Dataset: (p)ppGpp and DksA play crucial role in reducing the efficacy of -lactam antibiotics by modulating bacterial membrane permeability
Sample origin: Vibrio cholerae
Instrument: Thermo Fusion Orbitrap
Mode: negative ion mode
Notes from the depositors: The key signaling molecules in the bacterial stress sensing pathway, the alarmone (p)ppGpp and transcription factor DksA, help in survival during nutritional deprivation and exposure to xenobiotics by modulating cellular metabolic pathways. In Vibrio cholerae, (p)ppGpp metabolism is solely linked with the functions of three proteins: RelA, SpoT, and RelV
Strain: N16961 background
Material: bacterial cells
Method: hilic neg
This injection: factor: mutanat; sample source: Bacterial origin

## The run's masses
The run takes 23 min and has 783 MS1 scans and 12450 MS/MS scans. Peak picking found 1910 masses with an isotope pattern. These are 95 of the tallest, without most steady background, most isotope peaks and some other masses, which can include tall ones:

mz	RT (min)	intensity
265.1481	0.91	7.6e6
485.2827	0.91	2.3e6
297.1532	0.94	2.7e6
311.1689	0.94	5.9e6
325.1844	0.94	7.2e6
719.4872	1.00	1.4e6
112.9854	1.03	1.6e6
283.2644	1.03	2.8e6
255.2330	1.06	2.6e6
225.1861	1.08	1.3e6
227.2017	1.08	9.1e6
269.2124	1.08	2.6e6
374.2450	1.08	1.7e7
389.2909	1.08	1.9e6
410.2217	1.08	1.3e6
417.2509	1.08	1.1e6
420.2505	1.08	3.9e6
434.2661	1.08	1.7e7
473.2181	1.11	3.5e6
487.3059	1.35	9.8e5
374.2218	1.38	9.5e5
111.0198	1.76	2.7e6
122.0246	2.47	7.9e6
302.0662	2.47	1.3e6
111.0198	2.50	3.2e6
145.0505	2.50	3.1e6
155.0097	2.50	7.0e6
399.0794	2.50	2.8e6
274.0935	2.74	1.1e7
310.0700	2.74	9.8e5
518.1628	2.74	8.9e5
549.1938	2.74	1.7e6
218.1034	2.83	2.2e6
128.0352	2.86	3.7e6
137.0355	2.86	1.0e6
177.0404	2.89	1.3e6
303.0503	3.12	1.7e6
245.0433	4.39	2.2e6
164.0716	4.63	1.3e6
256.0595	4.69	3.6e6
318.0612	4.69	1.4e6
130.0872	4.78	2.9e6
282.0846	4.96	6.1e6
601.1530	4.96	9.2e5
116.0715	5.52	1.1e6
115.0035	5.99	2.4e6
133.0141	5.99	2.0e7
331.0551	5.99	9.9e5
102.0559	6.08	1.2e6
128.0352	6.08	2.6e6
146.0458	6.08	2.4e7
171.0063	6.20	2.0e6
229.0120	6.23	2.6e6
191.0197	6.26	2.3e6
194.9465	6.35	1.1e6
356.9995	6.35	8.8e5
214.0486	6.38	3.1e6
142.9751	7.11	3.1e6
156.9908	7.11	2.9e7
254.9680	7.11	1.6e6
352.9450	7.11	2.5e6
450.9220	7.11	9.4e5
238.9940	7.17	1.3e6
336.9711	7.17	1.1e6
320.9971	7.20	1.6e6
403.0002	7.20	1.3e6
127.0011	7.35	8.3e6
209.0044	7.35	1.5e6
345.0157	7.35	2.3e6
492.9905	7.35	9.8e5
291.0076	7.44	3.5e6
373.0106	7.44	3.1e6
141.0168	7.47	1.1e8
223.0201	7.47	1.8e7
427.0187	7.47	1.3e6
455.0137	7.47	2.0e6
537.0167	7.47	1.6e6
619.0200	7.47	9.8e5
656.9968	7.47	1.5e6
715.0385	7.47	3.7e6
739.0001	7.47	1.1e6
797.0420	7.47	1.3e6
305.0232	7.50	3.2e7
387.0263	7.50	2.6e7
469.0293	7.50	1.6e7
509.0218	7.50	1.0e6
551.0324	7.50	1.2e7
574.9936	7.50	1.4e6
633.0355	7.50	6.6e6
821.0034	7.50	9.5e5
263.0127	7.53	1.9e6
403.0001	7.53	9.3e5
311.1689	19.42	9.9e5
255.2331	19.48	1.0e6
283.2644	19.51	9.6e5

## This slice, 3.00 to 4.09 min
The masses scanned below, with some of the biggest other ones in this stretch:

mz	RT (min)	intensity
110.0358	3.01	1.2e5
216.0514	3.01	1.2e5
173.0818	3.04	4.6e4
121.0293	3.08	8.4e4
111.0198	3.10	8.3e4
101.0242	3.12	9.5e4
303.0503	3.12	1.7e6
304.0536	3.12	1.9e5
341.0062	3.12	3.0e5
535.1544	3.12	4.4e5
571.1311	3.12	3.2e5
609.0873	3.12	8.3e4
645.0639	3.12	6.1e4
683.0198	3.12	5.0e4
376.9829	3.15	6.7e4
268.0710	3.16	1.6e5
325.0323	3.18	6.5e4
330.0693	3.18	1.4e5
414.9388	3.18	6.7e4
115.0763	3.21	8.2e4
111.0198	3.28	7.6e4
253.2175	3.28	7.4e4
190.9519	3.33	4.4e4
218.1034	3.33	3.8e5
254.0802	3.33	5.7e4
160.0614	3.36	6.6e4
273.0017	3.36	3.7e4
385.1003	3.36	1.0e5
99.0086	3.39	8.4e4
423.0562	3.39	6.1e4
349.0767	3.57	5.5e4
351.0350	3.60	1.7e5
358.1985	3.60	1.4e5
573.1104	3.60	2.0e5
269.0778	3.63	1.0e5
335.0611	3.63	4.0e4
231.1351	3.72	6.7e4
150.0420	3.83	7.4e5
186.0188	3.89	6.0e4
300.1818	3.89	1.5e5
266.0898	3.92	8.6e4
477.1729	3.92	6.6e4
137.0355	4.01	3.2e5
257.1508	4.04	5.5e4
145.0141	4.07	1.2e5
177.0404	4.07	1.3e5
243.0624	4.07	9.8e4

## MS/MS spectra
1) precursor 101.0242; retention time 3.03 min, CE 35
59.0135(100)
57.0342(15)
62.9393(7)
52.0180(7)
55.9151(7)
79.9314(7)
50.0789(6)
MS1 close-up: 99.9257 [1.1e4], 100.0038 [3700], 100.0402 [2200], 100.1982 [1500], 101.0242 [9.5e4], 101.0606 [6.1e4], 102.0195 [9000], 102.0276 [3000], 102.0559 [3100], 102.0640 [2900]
Tentative composition C4H5O3-.
Assigned peaks: 57.0342 = C3H5O- (loss of CO2) | 59.0135 = C2H3O2- (loss of C2H2O)

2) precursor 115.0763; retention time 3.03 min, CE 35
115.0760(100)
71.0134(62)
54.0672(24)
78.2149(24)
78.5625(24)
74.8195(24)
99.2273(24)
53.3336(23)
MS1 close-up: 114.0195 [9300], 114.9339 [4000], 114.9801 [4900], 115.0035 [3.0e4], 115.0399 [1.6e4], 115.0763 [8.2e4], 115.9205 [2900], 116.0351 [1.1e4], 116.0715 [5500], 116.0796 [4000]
The ion is C6H11O2-. This scan alone may not settle the call.

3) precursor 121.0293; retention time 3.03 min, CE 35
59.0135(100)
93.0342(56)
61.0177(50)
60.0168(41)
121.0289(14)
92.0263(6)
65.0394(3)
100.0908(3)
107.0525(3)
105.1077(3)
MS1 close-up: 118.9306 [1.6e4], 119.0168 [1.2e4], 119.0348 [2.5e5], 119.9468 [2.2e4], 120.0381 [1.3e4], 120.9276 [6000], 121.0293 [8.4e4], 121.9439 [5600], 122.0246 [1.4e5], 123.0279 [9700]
C7H5O2-; most likely C7H6O2 as [M-H]-. No structure assigned.

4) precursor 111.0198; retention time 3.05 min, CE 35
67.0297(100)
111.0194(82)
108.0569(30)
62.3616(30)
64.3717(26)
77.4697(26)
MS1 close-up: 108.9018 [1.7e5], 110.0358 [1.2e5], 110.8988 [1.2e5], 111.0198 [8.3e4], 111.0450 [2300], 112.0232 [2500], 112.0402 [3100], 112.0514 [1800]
The ion is C4H3N2O2-. This scan alone may not settle the call. The spectrum may be mixed.

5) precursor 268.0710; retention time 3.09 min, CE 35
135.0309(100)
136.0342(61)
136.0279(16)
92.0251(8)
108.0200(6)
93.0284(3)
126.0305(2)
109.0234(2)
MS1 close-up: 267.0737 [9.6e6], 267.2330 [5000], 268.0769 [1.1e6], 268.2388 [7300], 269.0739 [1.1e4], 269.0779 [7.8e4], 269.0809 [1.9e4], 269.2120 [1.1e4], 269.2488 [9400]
Unassigned. The spectrum may be mixed.

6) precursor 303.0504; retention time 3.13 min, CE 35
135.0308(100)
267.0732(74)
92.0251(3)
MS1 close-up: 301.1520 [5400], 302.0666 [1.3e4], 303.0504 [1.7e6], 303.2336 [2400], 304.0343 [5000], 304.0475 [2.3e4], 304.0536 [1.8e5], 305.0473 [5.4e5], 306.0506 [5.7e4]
[M+Cl]- of C10H12N4O5, probably Inosine, O=c1nc[nH]c2c1ncn2C1OC(CO)C(O)C1O.
Assigned peaks: 135.0308 = C5H3N4O- (piece *n1cnc2c(=O)nc[nH]c21) | 267.0732 = C10H11N4O5- (loss of HCl)
Candidates for C10H12N4O5 [M+Cl]-, with the chance of each: 0.78 Inosine, O=c1nc[nH]c2c1ncn2C1OC(CO)C(O)C1O | 0.22 none of these

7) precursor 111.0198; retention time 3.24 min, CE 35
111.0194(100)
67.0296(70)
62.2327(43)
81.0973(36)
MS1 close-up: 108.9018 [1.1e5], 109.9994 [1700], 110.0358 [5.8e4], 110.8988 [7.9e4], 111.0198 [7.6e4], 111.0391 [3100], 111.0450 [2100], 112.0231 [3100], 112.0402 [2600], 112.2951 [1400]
Tentative composition C4H3N2O2-. This scan alone may not settle the call. The spectrum may be mixed.

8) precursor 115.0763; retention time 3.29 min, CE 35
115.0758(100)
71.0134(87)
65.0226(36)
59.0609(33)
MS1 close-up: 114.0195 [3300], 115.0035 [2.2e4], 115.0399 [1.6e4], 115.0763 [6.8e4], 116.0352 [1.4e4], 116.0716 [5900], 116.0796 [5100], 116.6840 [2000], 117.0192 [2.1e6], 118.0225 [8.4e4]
C6H11O2-; most likely C6H12O2 as [M-H]-. No structure assigned.
Assigned peaks: 71.0134 = C3H3O2- (loss of C3H8) | 115.0758 = C6H11O2- precursor

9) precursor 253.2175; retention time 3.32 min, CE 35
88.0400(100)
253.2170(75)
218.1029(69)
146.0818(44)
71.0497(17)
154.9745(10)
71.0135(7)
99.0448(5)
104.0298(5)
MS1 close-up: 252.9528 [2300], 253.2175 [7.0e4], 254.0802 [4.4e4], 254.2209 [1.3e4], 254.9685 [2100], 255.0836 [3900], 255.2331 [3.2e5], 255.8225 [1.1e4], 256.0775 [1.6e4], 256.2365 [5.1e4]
The ion is C16H29O2-. Much of the strong signal is not assigned to this ion.

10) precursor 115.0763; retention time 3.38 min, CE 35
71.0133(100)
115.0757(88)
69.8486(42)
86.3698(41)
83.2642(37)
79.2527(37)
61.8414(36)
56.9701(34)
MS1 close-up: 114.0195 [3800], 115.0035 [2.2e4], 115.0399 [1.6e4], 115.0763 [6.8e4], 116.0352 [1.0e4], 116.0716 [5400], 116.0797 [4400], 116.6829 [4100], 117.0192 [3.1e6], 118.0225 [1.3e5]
The ion is C6H11O2-. This scan alone may not settle the call. Much of the strong signal is not assigned to this ion.

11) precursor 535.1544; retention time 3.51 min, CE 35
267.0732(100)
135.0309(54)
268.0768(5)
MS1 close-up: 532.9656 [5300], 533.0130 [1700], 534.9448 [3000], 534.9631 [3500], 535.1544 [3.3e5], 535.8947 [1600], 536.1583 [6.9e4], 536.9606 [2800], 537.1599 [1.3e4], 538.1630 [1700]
This mass peaks at the same time as that of scan 6, and the two masses fit one molecule, C10H12N4O5, as [M+Cl]- there and [2M-H]- here. The ion is then C20H23N8O10-.
Assigned peaks: 135.0309 = C5H3N4O-

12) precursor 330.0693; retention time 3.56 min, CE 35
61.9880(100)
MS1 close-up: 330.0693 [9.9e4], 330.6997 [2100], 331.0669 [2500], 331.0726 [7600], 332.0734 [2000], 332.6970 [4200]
This mass peaks at the same time as that of scan 6, and together they fit one molecule, C10H12N4O5, as [M+Cl]- there and [M+NO3]- here. So this ion is probably C10H12N5O8-.

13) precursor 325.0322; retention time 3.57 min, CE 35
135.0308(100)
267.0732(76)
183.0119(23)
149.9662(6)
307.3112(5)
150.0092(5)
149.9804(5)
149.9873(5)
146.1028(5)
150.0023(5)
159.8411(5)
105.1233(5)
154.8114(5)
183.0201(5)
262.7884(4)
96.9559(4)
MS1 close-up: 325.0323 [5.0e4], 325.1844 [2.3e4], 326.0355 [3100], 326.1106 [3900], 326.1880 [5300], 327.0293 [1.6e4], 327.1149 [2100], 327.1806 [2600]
C10H11ClN4NaO5-; most likely C10H13ClN4O5 as [M+Na-2H]-. No structure assigned. Another ion of the same compound would help confirm this.
Assigned peaks: 135.0308 = C5H3N4O- | 149.9804 = C4HNNaO4- | 150.0092 = C6H6ClNNa- | 267.0732 = C10H11N4O5- (loss of ClNa)

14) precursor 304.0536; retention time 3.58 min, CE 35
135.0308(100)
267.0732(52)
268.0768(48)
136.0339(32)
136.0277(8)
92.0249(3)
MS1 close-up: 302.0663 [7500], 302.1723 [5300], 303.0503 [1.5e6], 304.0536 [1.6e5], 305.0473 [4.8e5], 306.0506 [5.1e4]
C10H12ClN4O5-; most likely C10H13ClN4O5 as [M-H]-. No structure assigned. The selected precursor is its M+1 isotope peak.

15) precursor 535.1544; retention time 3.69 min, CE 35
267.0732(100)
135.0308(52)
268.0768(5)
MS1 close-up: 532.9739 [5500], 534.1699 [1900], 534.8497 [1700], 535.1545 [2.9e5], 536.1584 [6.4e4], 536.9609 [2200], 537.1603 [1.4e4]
This mass peaks at the same time as that of scan 6, and the two masses fit one molecule, C10H12N4O5, as [M+Cl]- there and [2M-H]- here. That would make the ion C20H23N8O10-.
Assigned peaks: 135.0308 = C5H3N4O-

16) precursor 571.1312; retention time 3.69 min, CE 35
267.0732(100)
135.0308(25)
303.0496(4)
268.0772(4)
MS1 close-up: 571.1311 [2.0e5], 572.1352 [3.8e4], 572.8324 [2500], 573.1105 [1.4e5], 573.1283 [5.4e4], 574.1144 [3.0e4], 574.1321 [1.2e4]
The ion is C20H24ClN8O10-. Another ion of the same compound would help confirm this.
Assigned peaks: 135.0308 = C5H3N4O-

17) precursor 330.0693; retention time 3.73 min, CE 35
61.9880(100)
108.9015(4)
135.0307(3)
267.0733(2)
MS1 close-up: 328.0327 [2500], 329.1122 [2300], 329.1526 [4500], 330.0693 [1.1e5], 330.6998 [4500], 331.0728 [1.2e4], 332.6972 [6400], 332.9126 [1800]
This mass peaks at the same time as that of scan 6, and together they fit one molecule, C10H12N4O5, as [M+Cl]- there and [M+NO3]- here. The ion is then C10H12N5O8-.

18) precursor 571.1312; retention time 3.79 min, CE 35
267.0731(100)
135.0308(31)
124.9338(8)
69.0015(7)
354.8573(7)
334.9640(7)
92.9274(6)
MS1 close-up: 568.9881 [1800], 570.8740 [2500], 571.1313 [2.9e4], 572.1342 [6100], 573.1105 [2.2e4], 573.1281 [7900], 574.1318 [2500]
The ion is C20H24ClN8O10-. Another ion of the same compound would help confirm this.
Assigned peaks: 135.0308 = C5H3N4O-

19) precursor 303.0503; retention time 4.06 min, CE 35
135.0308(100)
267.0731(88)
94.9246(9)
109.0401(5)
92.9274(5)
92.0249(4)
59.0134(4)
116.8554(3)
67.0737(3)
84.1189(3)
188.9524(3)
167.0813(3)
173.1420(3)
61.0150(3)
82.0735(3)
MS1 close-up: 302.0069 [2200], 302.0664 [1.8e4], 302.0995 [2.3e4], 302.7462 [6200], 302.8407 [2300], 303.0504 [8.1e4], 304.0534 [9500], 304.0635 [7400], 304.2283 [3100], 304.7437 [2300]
This mass peaks at the same time as that of scan 13, and together they fit one molecule, C10H13ClN4O5, as [M+Na-2H]- there and [M-H]- here. From this scan alone: [M+Cl]- of C10H12N4O5, probably Inosine, O=c1nc[nH]c2c1ncn2C1OC(CO)C(O)C1O.
Assigned peaks: 109.0401 = C5H5N2O- | 135.0308 = C5H3N4O- (piece *n1cnc2c(=O)nc[nH]c21) | 267.0731 = C10H11N4O5- (loss of HCl)
Candidates for C10H12N4O5 [M+Cl]-, with the chance of each: 0.77 Inosine, O=c1nc[nH]c2c1ncn2C1OC(CO)C(O)C1O | 0.23 none of these

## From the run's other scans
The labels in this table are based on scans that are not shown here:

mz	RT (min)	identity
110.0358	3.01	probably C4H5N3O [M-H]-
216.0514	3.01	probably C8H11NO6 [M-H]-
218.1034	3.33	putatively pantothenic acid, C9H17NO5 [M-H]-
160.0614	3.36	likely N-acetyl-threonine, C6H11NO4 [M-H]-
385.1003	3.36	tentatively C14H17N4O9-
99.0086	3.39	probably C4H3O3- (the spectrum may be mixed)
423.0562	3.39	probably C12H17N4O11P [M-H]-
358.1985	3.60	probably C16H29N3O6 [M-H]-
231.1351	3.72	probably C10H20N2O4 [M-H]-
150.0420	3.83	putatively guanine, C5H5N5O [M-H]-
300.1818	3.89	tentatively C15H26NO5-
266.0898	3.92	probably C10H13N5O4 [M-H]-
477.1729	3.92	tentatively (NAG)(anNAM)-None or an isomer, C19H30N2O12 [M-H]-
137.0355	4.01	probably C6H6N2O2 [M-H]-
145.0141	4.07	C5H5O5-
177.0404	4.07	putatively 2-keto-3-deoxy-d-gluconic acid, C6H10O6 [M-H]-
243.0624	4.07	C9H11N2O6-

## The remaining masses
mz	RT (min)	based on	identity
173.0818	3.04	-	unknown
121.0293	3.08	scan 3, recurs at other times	probably C7H6O2 [M-H]- (perhaps background, or a peak's tail)
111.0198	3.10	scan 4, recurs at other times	probably C4H3N2O2- (the spectrum may be mixed) (perhaps background, or a peak's tail)
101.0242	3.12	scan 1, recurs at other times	tentatively C4H5O3- (perhaps background, or a peak's tail)
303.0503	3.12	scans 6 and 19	likely Inosine, C10H12N4O5 [M+Cl]-
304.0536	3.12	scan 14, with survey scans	probably an isotope peak of 303.0503
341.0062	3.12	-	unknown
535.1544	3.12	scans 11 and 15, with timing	probably [2M-H]- of the molecule that gives 303.0503 (likely Inosine)
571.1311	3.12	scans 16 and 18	probably C20H24ClN8O10-
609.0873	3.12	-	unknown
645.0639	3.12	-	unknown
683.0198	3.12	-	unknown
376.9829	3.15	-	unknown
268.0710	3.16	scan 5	unknown
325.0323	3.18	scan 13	probably C10H13ClN4O5 [M+Na-2H]-
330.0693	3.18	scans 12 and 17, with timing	probably [M+NO3]- of the molecule that gives 303.0503 (likely Inosine)
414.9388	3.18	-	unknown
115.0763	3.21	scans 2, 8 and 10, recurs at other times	probably C6H12O2 [M-H]- (perhaps background, or a peak's tail)
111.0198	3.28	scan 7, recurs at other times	tentatively C4H3N2O2- (the spectrum may be mixed) (perhaps background, or a peak's tail)
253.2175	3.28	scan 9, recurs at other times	probably C16H29O2- (the spectrum may be mixed) (perhaps background, or a peak's tail)
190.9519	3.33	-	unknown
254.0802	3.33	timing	probably [M+Cl]- of the molecule that gives 218.1034 (putatively pantothenic acid)
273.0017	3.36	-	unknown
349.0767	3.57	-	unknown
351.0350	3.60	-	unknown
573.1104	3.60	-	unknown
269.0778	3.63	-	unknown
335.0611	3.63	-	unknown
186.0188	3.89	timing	probably [M+Cl]- of the molecule that gives 150.0420 (putatively guanine)
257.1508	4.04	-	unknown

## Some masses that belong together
- At 3.12 min, 3 masses probably come from one molecule, likely Inosine (C10H12N4O5): 303.0503 [M+Cl]-, 330.0693 [M+NO3]- and 535.1544 [2M-H]-.
- At 3.33 min, 2 masses probably come from one molecule, putatively pantothenic acid (C9H17NO5): 218.1034 [M-H]- and 254.0802 [M+Cl]-.
- At 3.83 min, 2 masses probably come from one molecule, putatively guanine (C5H5N5O): 150.0420 [M-H]- and 186.0188 [M+Cl]-.